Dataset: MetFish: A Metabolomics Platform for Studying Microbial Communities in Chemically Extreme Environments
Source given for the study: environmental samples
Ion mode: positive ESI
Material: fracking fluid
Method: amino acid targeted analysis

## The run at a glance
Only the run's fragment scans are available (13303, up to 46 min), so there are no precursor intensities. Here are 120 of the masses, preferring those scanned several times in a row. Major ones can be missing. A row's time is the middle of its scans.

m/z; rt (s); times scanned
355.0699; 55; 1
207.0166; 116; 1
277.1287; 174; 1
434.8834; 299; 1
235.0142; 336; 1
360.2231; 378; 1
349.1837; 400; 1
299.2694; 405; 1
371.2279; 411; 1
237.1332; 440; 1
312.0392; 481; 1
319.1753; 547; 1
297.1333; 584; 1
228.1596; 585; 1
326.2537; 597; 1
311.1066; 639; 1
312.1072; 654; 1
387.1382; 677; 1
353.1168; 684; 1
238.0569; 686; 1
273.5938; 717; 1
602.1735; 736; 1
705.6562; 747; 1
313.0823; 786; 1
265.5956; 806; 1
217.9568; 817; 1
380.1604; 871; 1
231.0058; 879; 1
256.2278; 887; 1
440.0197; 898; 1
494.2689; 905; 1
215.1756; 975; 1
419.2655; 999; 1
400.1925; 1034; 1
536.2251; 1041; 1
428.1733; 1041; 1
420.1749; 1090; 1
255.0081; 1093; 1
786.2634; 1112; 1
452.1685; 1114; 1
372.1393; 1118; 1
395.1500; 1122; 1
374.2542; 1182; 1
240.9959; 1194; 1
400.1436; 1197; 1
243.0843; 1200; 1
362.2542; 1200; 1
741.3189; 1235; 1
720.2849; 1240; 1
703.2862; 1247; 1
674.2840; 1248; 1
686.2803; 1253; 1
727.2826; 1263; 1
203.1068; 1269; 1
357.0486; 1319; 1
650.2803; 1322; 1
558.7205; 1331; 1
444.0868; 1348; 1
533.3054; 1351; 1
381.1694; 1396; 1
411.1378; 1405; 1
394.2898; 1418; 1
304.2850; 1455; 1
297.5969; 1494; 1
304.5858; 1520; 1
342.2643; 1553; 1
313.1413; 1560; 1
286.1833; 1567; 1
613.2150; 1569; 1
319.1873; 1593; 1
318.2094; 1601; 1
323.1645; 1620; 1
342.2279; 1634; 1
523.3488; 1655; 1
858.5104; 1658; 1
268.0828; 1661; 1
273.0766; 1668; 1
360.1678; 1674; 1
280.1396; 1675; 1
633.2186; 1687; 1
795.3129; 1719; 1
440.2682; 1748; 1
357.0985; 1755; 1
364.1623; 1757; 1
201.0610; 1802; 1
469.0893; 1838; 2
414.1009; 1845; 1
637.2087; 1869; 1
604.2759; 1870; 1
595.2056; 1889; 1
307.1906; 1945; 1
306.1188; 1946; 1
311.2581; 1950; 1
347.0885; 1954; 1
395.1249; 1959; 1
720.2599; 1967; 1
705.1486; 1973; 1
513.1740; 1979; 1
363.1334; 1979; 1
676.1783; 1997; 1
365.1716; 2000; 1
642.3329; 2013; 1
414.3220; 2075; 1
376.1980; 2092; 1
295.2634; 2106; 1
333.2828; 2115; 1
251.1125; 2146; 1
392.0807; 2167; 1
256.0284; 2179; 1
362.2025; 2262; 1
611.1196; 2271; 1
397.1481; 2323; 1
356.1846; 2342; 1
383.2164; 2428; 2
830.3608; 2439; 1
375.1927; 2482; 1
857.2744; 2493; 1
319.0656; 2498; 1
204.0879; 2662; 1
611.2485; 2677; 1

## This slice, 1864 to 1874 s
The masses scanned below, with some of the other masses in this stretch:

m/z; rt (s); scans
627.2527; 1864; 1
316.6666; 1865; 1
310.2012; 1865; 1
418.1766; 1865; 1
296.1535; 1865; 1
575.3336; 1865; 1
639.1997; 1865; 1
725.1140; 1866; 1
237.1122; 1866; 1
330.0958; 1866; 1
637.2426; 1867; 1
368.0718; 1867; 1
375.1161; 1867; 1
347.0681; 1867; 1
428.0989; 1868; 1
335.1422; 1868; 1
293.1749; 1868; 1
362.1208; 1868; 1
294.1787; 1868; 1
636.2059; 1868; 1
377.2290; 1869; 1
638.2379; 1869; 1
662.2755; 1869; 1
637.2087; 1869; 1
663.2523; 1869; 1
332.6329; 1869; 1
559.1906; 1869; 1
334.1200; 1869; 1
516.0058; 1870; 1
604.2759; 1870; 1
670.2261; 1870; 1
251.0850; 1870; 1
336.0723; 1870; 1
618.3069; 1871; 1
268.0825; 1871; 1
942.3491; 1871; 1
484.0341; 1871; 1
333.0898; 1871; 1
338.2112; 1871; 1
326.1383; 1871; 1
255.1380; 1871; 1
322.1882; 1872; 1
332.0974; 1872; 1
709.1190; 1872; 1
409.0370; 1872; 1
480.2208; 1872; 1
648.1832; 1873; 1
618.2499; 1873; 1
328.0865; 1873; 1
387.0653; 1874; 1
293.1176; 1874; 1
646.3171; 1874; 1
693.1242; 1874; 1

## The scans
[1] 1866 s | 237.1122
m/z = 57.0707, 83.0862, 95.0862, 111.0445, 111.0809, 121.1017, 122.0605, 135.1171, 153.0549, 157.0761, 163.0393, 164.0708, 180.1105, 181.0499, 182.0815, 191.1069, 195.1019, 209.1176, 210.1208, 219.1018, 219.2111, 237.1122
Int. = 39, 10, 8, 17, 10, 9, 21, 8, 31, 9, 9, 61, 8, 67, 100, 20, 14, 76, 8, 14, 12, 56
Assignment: Composition C13H17O4+; not identified further. Estimated probability 0.93.
Fragment ions: 57.0707 = C4H9+; 83.0862 = C6H11+; 95.0862 = C7H11+; 111.0445 = C6H7O2+; 111.0809 = C7H11O+; 121.1017 = C9H13+; 135.1171 = C10H15+; 153.0549 = C8H9O3+ loss of C5H8O; 163.0393 = C9H7O3+ loss of C4H10O; 181.0499 = C9H9O4+ loss of C4H8; 191.1069 = C12H15O2+ loss of CH2O2; 195.1019 = C11H15O3+ loss of C2H2O; 209.1176 = C12H17O3+ loss of CO; 219.1018 = C13H15O3+ loss of H2O; 237.1122 = C13H17O4+ precursor

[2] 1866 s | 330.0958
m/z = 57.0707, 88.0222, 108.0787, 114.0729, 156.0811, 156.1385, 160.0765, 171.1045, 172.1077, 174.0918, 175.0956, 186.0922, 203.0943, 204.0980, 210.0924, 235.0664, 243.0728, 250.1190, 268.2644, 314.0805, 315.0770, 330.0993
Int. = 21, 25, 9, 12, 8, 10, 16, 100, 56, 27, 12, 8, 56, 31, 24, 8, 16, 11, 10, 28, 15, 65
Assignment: Small ions: 156.0811 C11H10N+, 57.0707 C4H9+. Formula: undetermined. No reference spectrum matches.

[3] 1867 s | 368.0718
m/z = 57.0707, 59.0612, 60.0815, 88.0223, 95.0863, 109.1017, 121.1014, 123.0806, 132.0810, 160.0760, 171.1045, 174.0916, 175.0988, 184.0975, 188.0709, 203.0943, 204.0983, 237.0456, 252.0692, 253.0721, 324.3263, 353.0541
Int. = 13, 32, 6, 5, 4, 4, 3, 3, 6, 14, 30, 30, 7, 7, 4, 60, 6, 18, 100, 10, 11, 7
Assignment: Small ions: 132.0810 C9H10N+, 60.0815 C3H10N+, 59.0612 C2H7N2+, 57.0707 C4H9+. Formula: undetermined. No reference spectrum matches.

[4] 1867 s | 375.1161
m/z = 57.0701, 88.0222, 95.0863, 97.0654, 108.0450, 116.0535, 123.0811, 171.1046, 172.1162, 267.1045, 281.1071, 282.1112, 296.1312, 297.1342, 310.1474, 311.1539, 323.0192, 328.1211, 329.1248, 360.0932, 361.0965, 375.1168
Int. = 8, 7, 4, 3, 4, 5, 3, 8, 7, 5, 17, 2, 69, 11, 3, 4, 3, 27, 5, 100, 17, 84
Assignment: Small ions: 57.0701 C4H9+. Candidate ion formulas, none certain: C22H19N2O2S+ 0.09; C14H23N4O4S2+ 0.09. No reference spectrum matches.

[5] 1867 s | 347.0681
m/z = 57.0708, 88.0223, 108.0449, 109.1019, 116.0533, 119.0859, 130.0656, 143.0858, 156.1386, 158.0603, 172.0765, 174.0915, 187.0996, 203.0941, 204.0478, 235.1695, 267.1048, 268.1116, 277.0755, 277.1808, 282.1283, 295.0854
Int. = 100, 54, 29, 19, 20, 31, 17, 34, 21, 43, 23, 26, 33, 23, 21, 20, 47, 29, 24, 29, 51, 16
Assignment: Small ions: 143.0858 C11H11+, 130.0656 C9H8N+, 119.0859 C9H11+, 109.1019 C8H13+, 108.0449 C6H6NO+, 57.0708 C4H9+. Formula: undetermined. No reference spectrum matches.

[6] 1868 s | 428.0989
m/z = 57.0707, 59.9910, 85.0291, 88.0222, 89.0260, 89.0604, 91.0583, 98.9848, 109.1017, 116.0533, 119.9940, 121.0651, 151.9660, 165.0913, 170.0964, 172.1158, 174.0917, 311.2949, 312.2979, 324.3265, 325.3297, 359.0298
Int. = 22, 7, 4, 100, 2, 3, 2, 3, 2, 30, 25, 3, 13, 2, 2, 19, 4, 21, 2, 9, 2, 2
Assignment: Small ions: 57.0707 C4H9+. Candidate ion formulas, none certain: C16H23NNaO9S+ 0.11. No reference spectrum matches.

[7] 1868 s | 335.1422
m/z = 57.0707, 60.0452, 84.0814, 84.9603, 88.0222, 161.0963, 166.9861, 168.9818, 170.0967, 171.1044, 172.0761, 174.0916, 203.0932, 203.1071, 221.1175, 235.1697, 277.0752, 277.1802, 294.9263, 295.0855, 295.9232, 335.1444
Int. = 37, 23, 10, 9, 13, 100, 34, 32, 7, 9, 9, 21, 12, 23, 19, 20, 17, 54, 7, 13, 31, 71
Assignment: Small ions: 84.0814 C5H10N+, 60.0452 C2H6NO+, 57.0707 C4H9+. Formula: undetermined. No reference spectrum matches.

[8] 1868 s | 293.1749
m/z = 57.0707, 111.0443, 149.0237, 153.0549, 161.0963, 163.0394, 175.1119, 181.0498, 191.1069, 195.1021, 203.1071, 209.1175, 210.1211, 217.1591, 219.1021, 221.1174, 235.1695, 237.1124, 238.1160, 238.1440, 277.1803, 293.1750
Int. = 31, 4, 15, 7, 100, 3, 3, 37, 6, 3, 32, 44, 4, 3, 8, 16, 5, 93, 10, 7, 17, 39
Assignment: Ion C17H25O4+, likely [M+H]+ of C17H24O4; structure open. Estimated probability 0.87.
Fragment ions: 57.0707 = C4H9+; 149.0237 = C8H5O3+; 153.0549 = C8H9O3+; 161.0963 = C11H13O+; 181.0498 = C9H9O4+; 191.1069 = C12H15O2+; 203.1071 = C13H15O2+ loss of C4H10O2; 209.1175 = C12H17O3+ loss of C5H8O; 219.1021 = C13H15O3+ loss of C4H10O; 221.1174 = C13H17O3+ loss of C4H8O; 235.1695 = C15H23O2+ loss of C2H2O2; 237.1124 = C13H17O4+ loss of C4H8; 293.1750 = C17H25O4+ precursor

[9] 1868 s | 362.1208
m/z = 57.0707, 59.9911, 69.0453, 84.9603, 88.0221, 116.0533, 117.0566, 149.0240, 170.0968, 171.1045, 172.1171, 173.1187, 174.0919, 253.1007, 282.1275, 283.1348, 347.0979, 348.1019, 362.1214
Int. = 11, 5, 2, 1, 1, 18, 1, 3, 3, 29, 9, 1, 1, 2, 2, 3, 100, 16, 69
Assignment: Small ions: 57.0707 C4H9+. Candidate ion formulas, none certain: C14H24N3O4S2+ 0.23; C22H20NO2S+ 0.17. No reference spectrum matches.

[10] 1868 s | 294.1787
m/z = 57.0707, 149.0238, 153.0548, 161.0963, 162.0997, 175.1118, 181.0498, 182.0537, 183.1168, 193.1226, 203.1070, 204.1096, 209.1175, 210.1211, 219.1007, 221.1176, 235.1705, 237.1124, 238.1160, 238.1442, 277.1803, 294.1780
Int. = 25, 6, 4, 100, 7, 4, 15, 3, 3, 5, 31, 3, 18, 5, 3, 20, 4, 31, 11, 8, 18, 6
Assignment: Ion C17H25O4+, likely [M+H]+ of C17H24O4; structure open. The selected precursor is its M+1 isotope peak. Estimated probability 0.79.

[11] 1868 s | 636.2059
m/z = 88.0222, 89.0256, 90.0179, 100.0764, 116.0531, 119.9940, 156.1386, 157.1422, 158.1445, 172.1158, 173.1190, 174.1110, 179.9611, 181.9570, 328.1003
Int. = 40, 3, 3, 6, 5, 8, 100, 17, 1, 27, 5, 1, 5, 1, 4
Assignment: Small ions: 100.0764 C5H10NO+. Formula: undetermined. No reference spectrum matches.

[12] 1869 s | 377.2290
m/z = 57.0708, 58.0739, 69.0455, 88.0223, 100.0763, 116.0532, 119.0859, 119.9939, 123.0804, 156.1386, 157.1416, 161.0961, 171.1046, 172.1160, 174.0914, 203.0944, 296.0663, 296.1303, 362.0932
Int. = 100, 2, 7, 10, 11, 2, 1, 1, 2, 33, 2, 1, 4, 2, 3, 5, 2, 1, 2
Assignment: Candidate ion formulas, none certain: C17H33N2O7+ 0.58. Under C17H33N2O7+: fragment formulas: 156.1386 C9H18NO+, 100.0763 C5H10NO+, 69.0455 C3H5N2+, 57.0708 C4H9+. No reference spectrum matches.

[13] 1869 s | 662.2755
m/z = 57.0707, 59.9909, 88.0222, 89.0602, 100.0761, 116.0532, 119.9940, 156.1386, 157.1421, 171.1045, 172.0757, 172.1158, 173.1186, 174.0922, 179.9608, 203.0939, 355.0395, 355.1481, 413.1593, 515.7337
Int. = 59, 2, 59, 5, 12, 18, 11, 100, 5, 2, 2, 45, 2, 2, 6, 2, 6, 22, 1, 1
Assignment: Small ions: 100.0761 C5H10NO+, 57.0707 C4H9+. Formula: undetermined. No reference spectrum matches.

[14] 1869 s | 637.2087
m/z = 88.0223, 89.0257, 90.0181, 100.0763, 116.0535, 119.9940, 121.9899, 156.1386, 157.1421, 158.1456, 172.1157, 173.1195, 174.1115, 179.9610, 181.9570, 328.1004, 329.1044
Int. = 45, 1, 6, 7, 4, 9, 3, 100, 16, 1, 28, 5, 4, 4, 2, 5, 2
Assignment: Small ions: 100.0763 C5H10NO+. Formula: undetermined. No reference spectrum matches.

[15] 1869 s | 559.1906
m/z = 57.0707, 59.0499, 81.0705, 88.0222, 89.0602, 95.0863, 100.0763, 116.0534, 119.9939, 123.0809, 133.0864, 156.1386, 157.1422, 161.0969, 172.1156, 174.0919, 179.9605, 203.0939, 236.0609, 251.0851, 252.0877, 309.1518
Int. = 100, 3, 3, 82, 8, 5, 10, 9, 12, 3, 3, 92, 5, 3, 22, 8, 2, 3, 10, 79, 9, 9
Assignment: Small ions: 100.0763 C5H10NO+, 95.0863 C7H11+, 89.0602 C4H9O2+, 57.0707 C4H9+. Formula: undetermined. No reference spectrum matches.

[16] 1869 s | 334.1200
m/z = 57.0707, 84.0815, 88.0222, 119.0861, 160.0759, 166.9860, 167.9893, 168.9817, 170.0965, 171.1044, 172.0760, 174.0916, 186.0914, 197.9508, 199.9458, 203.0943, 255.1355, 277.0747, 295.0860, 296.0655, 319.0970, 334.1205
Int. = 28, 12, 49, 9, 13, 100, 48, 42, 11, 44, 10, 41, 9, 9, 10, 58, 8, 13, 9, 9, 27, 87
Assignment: Small ions: 119.0861 C9H11+, 84.0815 C5H10N+, 57.0707 C4H9+. Formula: undetermined. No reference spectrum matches.

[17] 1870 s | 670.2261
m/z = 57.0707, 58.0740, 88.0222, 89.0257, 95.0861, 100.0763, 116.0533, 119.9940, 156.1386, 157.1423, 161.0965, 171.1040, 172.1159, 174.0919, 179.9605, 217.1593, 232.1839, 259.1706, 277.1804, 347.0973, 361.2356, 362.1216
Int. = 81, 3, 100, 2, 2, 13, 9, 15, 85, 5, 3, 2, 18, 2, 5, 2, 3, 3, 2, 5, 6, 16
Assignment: Small ions: 100.0763 C5H10NO+, 57.0707 C4H9+. Formula: undetermined. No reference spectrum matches.

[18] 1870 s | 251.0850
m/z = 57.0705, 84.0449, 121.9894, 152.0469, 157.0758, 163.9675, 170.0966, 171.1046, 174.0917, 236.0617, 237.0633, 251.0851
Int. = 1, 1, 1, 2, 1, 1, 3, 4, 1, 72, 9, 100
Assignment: Dansylamide, CN(C)c1cccc2c(S(N)(=O)=O)cccc12 or a close isomer (C12H14N2O2S, [M+H]+). Estimated probability 0.98. Class: Naphthalenes.
Fragment ions: 236.0617 = C11H12N2O2S+•; 251.0851 = C12H15N2O2S+ precursor
Ranked candidates for C12H14N2O2S [M+H]+: Dansylamide, CN(C)c1cccc2c(S(N)(=O)=O)cccc12 0.48; other 0.52

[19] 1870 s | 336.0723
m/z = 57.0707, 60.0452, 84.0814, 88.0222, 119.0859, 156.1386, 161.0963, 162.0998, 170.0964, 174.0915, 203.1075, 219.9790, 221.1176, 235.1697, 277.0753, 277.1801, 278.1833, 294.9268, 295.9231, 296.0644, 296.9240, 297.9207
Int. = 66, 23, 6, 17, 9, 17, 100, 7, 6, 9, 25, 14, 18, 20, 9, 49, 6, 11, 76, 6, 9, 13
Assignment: Small ions: 119.0859 C9H11+, 84.0814 C5H10N+, 60.0452 C2H6NO+, 57.0707 C4H9+. Formula: undetermined. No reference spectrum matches.

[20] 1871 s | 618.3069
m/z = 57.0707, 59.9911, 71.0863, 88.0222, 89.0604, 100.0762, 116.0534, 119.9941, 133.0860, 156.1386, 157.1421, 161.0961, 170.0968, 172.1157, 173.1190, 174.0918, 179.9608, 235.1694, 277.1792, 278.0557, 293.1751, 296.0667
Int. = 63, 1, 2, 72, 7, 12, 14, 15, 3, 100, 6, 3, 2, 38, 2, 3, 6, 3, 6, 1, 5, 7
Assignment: Small ions: 100.0762 C5H10NO+, 89.0604 C4H9O2+, 57.0707 C4H9+. Candidate ion formulas, none certain: C28H48N3O10S+ 0.10. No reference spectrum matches.

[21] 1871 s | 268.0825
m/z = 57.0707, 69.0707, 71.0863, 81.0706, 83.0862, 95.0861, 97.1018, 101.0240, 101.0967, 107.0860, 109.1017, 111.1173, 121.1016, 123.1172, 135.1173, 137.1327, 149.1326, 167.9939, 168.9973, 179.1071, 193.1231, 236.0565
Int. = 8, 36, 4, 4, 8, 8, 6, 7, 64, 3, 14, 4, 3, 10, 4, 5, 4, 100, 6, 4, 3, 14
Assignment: Precursor loses CH4O to 236.0565. Candidate ion formulas, none certain: C13H18NOS2+ 0.57; C12H14NO6+ 0.42. Top candidate: [M+H]+ of C13H17NOS2. Under C13H18NOS2+: assigned product ions: 236.0565 C12H14NS2+, 167.9939 C7H6NS2+, 137.1327 C10H17+, 123.1172 C9H15+, 111.1173 C8H15+, 109.1017 C8H13+, 101.0967 C6H13O+, 97.1018 C7H13+, 95.0861 C7H11+, 83.0862 C6H11+, 81.0706 C6H9+, 69.0707 C5H9+, 57.0707 C4H9+. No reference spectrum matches.

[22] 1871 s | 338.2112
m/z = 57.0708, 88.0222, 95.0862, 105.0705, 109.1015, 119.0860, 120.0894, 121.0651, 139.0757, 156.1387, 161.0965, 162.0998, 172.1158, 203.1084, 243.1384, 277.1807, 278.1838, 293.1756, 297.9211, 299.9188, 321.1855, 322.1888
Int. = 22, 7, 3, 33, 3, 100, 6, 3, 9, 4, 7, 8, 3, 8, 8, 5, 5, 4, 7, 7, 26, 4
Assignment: Tentative composition C22H28NO2+. Estimated probability 0.81.
Fragment ions: 57.0708 = C4H9+; 105.0705 = C8H9+; 119.0860 = C9H11+; 139.0757 = C8H11O2+; 161.0965 = C11H13O+; 203.1084 = C13H15O2+; 243.1384 = C16H19O2+ loss of C6H9N; 321.1855 = C22H25O2+ loss of NH3

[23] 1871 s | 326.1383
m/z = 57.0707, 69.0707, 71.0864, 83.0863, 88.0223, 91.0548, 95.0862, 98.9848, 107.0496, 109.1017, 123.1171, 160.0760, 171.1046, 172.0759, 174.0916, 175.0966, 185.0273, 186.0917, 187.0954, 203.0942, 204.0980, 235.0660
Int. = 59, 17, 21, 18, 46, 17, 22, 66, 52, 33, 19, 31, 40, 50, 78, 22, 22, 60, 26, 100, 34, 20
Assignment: Small ions: 123.1171 C9H15+, 109.1017 C8H13+, 107.0496 C7H7O+, 95.0862 C7H11+, 91.0548 C7H7+, 83.0863 C6H11+, 71.0864 C5H11+, 69.0707 C5H9+, 57.0707 C4H9+. Formula: undetermined. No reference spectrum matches.

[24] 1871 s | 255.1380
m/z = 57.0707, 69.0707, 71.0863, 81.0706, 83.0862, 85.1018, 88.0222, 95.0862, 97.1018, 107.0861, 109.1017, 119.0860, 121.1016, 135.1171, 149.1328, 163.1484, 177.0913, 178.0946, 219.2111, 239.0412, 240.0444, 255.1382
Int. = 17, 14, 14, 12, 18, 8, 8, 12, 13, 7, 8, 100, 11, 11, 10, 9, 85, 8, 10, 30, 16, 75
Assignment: Tentative composition C17H19O2+. Estimated probability 0.82.
Fragment ions: 57.0707 = C4H9+; 69.0707 = C5H9+; 71.0863 = C5H11+; 81.0706 = C6H9+; 83.0862 = C6H11+; 85.1018 = C6H13+; 95.0862 = C7H11+; 97.1018 = C7H13+; 107.0861 = C8H11+; 109.1017 = C8H13+; 119.0860 = C9H11+; 121.1016 = C9H13+; 135.1171 = C10H15+; 177.0913 = C11H13O2+ loss of C6H6; 255.1382 = C17H19O2+ precursor

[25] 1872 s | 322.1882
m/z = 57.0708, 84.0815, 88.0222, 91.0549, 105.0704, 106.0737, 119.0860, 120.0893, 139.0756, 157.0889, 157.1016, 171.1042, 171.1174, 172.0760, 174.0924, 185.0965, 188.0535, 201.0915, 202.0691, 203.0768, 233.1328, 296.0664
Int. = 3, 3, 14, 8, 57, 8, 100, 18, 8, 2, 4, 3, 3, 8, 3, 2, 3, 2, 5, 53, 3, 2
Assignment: Small ions: 119.0860 C9H11+, 105.0704 C8H9+, 91.0549 C7H7+. Formula: undetermined. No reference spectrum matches.

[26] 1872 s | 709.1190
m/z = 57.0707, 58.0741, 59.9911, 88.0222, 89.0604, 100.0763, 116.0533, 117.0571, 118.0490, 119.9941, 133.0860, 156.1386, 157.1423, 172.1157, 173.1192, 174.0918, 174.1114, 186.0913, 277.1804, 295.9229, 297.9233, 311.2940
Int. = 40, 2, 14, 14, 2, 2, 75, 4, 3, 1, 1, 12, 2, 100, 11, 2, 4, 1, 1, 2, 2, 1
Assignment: Level 4: C22H25FN8O16S | [M+H]+.
Fragment ions: 57.0707 = C4H9+; 59.9911 = CH2NS+; 88.0222 = C3H6NS+; 116.0533 = C5H10NS+; 156.1386 = C9H18NO+; 172.1157 = C9H18NS+

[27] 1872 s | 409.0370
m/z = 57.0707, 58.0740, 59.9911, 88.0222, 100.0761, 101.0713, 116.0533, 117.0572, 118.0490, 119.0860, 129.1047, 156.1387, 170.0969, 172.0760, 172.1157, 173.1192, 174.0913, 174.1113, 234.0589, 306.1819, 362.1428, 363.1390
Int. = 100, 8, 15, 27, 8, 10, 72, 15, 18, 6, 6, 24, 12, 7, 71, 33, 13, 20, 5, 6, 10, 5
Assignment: Small ions: 119.0860 C9H11+, 101.0713 C4H9N2O+, 100.0761 C5H10NO+, 57.0707 C4H9+. Formula: undetermined. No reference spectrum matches.

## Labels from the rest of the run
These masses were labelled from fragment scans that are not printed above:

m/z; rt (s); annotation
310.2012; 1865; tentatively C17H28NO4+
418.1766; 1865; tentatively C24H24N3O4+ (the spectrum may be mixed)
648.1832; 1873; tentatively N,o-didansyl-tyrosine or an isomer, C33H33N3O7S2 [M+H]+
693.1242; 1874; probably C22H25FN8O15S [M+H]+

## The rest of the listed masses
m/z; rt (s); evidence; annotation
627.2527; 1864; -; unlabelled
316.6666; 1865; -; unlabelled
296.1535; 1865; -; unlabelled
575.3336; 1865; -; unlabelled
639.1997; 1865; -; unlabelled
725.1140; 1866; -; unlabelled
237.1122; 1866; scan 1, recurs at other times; C13H17O4+ (perhaps background, or a peak's tail)
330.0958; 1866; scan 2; unlabelled
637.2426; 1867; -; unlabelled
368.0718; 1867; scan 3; unlabelled
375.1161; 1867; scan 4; unlabelled
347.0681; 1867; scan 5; unlabelled
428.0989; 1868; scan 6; unlabelled
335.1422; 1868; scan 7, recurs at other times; unlabelled (perhaps background, or a peak's tail)
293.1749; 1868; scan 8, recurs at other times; probably C17H24O4 [M+H]+ (perhaps background, or a peak's tail)
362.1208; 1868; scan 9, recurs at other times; unlabelled (perhaps background, or a peak's tail)
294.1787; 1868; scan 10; perhaps an isotope peak of C17H25O4+
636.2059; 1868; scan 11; unlabelled
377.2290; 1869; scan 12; unlabelled
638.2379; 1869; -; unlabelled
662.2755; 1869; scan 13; unlabelled
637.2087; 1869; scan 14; unlabelled
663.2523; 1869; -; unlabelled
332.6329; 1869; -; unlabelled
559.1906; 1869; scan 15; unlabelled
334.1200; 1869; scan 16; unlabelled
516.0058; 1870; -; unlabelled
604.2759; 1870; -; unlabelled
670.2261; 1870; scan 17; unlabelled
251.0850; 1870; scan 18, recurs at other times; Dansylamide or an isomer, C12H14N2O2S [M+H]+ (perhaps background, or a peak's tail)
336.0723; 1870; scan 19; unlabelled
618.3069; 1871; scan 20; unlabelled
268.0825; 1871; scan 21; unlabelled
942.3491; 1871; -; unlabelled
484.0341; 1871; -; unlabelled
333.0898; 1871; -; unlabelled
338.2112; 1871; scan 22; tentatively C22H28NO2+
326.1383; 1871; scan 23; unlabelled
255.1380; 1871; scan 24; tentatively C17H19O2+
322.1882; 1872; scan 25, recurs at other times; unlabelled (perhaps background, or a peak's tail)
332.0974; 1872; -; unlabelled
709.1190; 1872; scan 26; probably C22H25FN8O16S [M+H]+
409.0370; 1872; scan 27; unlabelled
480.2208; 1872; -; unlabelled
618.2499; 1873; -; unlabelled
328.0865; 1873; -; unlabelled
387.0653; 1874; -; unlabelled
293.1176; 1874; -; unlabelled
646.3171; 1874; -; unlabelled